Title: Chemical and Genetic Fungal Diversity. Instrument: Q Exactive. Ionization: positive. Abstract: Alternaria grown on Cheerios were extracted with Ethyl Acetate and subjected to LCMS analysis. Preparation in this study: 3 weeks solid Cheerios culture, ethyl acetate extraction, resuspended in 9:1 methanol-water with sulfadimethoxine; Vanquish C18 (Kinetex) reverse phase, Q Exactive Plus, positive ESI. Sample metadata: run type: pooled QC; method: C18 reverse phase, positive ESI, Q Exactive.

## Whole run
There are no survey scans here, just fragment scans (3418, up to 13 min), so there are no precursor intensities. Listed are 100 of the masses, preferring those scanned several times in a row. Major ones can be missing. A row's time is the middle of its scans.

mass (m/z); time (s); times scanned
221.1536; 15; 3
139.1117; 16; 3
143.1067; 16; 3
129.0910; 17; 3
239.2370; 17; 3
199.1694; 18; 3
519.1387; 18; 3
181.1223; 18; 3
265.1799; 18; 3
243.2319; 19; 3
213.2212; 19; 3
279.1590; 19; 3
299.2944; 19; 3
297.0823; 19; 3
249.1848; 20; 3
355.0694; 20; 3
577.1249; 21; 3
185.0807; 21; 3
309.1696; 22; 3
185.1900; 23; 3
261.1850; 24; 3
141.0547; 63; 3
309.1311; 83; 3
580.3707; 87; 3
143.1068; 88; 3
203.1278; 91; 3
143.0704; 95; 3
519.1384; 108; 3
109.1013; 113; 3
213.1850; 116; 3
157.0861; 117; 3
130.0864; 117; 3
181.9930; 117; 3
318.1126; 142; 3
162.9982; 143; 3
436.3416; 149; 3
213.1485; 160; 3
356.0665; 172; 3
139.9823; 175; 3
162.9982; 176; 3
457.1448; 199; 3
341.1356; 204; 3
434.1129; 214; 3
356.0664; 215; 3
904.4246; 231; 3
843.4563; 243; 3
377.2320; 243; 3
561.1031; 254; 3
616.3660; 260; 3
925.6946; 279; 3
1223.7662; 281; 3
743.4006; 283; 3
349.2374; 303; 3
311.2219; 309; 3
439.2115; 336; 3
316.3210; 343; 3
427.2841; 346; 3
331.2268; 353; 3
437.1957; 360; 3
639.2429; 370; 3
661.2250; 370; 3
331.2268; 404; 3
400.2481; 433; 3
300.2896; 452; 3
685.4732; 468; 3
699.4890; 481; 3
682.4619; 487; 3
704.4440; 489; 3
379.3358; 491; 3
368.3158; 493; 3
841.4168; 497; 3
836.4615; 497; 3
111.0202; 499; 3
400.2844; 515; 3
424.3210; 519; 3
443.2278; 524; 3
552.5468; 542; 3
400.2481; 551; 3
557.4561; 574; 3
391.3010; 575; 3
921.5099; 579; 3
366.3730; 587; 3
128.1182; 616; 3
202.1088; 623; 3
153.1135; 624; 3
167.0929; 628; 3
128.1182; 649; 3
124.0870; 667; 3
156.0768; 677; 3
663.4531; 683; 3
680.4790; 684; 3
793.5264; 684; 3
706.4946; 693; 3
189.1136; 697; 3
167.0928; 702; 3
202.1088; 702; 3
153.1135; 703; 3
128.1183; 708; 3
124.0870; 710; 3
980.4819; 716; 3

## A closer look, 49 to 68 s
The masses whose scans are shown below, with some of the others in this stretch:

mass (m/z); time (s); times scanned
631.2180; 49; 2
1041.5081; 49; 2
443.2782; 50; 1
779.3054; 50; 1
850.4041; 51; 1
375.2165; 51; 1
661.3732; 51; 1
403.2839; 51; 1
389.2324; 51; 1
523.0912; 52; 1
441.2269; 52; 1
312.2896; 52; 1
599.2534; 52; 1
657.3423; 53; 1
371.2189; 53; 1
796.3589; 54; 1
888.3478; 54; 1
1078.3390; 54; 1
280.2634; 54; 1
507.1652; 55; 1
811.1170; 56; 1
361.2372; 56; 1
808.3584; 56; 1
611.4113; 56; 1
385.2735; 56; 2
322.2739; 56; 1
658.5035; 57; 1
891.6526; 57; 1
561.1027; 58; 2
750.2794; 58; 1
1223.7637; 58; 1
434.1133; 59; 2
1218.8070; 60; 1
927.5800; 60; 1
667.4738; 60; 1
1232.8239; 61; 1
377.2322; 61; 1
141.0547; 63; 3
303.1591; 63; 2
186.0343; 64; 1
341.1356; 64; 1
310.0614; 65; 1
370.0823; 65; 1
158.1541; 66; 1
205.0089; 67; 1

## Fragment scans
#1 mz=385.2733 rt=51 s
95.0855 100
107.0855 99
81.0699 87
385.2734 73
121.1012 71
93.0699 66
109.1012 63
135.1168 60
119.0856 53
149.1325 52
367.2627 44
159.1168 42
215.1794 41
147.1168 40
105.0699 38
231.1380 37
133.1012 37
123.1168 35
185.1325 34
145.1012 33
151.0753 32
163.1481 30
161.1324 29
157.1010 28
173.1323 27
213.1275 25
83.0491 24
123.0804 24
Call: Peaks explained: 107.0855 C8H11+, 95.0855 C7H11+, 93.0699 C7H9+, 81.0699 C6H9+. The ion is C25H37O3+.

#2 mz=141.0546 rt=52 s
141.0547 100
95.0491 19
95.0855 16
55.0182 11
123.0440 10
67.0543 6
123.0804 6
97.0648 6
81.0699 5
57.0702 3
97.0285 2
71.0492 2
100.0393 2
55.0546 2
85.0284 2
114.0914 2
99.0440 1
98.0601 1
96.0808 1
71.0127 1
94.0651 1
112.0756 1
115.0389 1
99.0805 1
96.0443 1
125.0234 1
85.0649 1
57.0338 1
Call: Fragments: 123.0440 C7H7O2+, 95.0491 C6H7O+, 67.0543 C5H7+, 55.0182 C3H3O+. The ion is C7H9O3+.

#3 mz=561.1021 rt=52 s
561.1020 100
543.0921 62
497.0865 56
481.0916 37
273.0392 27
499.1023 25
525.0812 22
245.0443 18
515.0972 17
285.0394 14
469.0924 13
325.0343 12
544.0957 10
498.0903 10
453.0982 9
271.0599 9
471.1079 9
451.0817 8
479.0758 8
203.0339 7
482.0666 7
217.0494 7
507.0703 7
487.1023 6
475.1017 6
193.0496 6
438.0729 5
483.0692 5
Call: Fragment formulas: 543.0921 C29H19O11+, 497.0865 C28H17O9+. The ion is C29H21O12+.

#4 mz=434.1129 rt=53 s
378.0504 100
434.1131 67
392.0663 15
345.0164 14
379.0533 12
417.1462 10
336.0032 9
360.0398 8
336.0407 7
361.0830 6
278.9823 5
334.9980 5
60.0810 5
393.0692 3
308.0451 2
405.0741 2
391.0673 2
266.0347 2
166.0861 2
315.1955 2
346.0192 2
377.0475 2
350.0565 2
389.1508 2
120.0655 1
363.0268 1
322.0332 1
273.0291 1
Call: Losses from the precursor: C3H6 to 392.0663, C4H8 to 378.0504. Ranked ion formulas (unconfirmed): C17H26NO8P2+ 0.47.

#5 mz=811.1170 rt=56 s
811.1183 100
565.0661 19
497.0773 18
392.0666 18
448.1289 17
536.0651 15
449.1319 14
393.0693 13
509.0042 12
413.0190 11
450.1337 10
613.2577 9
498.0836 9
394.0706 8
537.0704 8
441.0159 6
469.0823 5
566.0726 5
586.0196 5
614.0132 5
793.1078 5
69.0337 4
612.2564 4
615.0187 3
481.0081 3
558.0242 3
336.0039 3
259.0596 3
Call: Losses from the precursor: H2O to 793.1078. By mass alone: 69.0337 C4H5O+.

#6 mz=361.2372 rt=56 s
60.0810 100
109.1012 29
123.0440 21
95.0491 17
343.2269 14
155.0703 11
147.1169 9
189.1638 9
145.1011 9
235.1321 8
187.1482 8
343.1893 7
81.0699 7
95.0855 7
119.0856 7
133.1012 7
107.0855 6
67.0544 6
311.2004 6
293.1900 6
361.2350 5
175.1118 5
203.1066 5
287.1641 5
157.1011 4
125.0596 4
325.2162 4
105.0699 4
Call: Losses from the precursor: H2O to 343.2269. Peaks explained: 343.2269 C22H31O3+, 123.0440 C7H7O2+, 109.1012 C8H13+, 95.0491 C6H7O+. Likely formula C22H32O4 ([M+H]+, ion C22H33O4+). Some main peaks are unassigned, so the spectrum may be mixed.

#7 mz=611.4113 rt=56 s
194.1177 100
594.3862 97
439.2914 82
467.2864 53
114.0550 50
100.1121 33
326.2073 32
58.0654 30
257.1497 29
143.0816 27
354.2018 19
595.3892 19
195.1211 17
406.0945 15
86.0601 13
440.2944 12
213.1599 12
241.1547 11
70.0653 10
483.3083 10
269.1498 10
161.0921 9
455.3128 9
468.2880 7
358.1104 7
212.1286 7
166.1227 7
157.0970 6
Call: Losses from the precursor: NH3 to 594.3862. Assigned product ions: 594.3862 C30H52N5O7+, 467.2864 C23H39N4O6+, 439.2914 C22H39N4O5+, 194.1177 C11H16NO2+. Likely formula C30H51N5O7 ([M+NH4]+, ion C30H55N6O7+). Class: Peptidomimetics.

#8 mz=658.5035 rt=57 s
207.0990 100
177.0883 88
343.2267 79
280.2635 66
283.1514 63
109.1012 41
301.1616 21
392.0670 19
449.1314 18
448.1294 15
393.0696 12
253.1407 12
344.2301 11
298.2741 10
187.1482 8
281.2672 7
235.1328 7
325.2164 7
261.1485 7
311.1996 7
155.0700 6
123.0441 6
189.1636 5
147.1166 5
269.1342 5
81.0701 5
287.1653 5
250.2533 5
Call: By mass alone: 155.0700 C8H11O3+, 147.1166 C11H15+, 123.0441 C7H7O2+, 109.1012 C8H13+, 81.0701 C6H9+.

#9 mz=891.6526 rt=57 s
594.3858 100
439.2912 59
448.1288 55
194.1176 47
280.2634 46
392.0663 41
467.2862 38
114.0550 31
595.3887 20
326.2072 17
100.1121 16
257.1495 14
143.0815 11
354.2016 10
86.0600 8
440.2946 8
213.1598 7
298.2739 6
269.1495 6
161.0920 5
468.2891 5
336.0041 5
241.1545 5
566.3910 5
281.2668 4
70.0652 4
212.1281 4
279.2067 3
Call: By mass alone: 161.0920 C6H13N2O3+, 143.0815 C6H11N2O2+, 114.0550 C5H8NO2+, 100.1121 C6H14N+, 86.0600 C4H8NO+.

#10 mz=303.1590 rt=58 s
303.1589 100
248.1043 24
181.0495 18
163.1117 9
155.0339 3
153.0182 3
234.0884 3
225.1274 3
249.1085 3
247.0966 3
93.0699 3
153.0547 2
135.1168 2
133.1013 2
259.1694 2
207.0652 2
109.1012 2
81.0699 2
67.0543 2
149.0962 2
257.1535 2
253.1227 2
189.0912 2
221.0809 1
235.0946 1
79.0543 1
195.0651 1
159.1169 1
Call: The ion is C18H23O4+.

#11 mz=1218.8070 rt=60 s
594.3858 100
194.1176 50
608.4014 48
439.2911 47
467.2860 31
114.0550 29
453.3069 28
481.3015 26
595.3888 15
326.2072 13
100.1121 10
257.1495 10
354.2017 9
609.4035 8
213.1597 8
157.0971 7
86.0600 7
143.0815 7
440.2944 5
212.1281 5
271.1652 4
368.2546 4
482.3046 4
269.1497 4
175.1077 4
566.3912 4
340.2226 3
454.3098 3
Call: By mass alone: 157.0971 C7H13N2O2+, 143.0815 C6H11N2O2+, 114.0550 C5H8NO2+, 100.1121 C6H14N+, 86.0600 C4H8NO+.

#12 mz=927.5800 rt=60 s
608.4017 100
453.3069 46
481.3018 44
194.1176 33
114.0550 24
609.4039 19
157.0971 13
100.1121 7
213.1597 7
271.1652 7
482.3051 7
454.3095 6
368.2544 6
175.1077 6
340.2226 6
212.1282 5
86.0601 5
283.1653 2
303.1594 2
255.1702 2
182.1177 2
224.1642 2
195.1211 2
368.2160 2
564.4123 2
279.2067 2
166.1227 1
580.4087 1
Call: By mass alone: 157.0971 C7H13N2O2+, 114.0550 C5H8NO2+, 100.1121 C6H14N+.

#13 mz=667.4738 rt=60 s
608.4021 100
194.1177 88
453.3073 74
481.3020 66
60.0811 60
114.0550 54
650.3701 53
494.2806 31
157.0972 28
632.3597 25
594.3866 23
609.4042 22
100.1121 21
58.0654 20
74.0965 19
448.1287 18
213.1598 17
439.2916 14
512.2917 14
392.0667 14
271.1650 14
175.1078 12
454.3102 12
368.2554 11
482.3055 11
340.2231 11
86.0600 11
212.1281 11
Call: Losses from the precursor: C3H9N to 608.4021. By mass alone: 157.0972 C7H13N2O2+, 114.0550 C5H8NO2+, 100.1121 C6H14N+, 60.0811 C3H10N+, 58.0654 C3H8N+. Ranked ion formulas (unconfirmed): C33H67N2O11+ 0.09.

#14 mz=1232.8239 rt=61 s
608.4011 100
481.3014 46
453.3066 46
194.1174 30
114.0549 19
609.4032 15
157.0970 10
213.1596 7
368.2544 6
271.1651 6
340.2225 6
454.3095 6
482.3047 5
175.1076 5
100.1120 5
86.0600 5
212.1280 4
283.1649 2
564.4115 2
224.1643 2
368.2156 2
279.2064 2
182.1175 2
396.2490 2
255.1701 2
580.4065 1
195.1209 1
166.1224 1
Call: Likely formula C31H53N5O7 ([2M+NH4]+, ion C62H110N11O14+). Class: Peptidomimetics. Another ion of the same compound would help confirm this.

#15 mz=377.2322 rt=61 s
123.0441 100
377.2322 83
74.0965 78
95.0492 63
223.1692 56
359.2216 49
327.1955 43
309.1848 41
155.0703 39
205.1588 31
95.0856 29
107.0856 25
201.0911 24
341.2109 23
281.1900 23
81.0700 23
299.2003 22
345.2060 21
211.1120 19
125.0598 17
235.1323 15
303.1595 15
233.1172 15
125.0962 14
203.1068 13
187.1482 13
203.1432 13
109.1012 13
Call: Losses from the precursor: H2O to 359.2216, CH4O to 345.2060, 2 H2O to 341.2109. Likely formula C22H32O5 ([M+H]+, ion C22H33O5+). Class: Prenol lipids.

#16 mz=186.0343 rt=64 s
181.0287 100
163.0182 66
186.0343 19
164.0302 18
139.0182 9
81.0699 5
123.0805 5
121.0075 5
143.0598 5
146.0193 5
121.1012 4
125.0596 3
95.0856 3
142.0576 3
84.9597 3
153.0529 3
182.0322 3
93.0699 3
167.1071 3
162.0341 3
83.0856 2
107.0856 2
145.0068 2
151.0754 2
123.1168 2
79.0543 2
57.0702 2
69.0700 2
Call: Unassigned.

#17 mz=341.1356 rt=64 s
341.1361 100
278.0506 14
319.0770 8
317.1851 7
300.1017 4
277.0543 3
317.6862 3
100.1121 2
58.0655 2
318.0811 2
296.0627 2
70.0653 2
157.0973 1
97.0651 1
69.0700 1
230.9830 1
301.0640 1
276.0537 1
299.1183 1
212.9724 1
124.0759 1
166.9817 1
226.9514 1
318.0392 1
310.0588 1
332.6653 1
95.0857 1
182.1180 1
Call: By mass alone: 157.0973 C7H13N2O2+, 100.1121 C6H14N+, 97.0651 C6H9O+, 70.0653 C4H8N+, 58.0655 C3H8N+.

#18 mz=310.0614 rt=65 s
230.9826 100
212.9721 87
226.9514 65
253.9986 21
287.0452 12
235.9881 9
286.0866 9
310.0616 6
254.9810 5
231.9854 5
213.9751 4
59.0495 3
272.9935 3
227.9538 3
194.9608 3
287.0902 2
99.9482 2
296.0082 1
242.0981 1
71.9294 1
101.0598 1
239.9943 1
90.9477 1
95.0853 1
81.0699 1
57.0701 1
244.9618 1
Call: Reads as inorganic or metal-containing ion.

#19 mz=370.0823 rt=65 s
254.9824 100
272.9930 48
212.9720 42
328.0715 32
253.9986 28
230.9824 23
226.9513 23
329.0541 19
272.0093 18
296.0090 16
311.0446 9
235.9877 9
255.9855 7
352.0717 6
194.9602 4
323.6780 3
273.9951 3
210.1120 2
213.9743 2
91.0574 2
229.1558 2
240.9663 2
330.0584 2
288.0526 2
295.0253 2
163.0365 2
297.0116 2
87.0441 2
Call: Losses from the precursor: C2H2O to 328.0715. Ranked ion formulas (unconfirmed): C12H22NO8P2+ 0.09.

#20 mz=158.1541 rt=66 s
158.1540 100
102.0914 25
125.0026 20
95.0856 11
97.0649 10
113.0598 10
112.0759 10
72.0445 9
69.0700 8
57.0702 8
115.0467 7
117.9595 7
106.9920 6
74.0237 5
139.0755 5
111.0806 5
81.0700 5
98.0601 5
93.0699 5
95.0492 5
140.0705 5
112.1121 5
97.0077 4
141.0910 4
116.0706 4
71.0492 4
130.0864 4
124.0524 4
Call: Losses from the precursor: C2H6O to 112.1121, C4H8 to 102.0914. Assigned ions: 102.0914 C5H12NO+, 95.0856 C7H11+. Tentative composition C9H20NO+.

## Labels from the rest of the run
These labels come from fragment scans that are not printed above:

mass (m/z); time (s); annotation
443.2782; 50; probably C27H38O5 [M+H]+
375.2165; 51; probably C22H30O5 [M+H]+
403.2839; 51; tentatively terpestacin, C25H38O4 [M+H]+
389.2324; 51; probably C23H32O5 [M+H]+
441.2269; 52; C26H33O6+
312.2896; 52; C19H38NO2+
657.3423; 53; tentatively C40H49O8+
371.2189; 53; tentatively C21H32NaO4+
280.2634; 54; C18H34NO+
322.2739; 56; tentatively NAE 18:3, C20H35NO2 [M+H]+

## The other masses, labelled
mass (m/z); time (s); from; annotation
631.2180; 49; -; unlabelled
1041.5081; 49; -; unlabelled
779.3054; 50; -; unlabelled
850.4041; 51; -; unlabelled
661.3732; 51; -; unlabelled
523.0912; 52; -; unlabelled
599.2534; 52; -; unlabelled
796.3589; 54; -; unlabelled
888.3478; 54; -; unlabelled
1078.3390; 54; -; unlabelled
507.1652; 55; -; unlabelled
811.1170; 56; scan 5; unlabelled
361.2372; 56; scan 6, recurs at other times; probably C22H32O4 [M+H]+ (the spectrum may be mixed) (perhaps background, or a peak's tail)
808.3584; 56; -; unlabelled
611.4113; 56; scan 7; probably C30H51N5O7 [M+NH4]+
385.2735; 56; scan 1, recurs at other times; C25H37O3+ (perhaps background, or a peak's tail)
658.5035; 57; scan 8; unlabelled
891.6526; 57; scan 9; unlabelled
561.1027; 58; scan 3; C29H21O12+
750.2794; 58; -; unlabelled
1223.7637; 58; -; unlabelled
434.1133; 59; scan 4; unlabelled
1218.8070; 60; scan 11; unlabelled
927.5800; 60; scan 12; unlabelled
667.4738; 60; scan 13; unlabelled
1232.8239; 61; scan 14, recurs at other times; probably C31H53N5O7 [2M+NH4]+ (perhaps background, or a peak's tail)
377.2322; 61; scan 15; probably C22H32O5 [M+H]+
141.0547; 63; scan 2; C7H9O3+
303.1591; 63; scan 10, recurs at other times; C18H23O4+ (perhaps background, or a peak's tail)
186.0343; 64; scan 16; unlabelled
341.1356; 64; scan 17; unlabelled
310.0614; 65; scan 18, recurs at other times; probably an inorganic or metal-containing ion (perhaps background, or a peak's tail)
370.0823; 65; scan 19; unlabelled
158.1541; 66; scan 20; tentatively C9H20NO+
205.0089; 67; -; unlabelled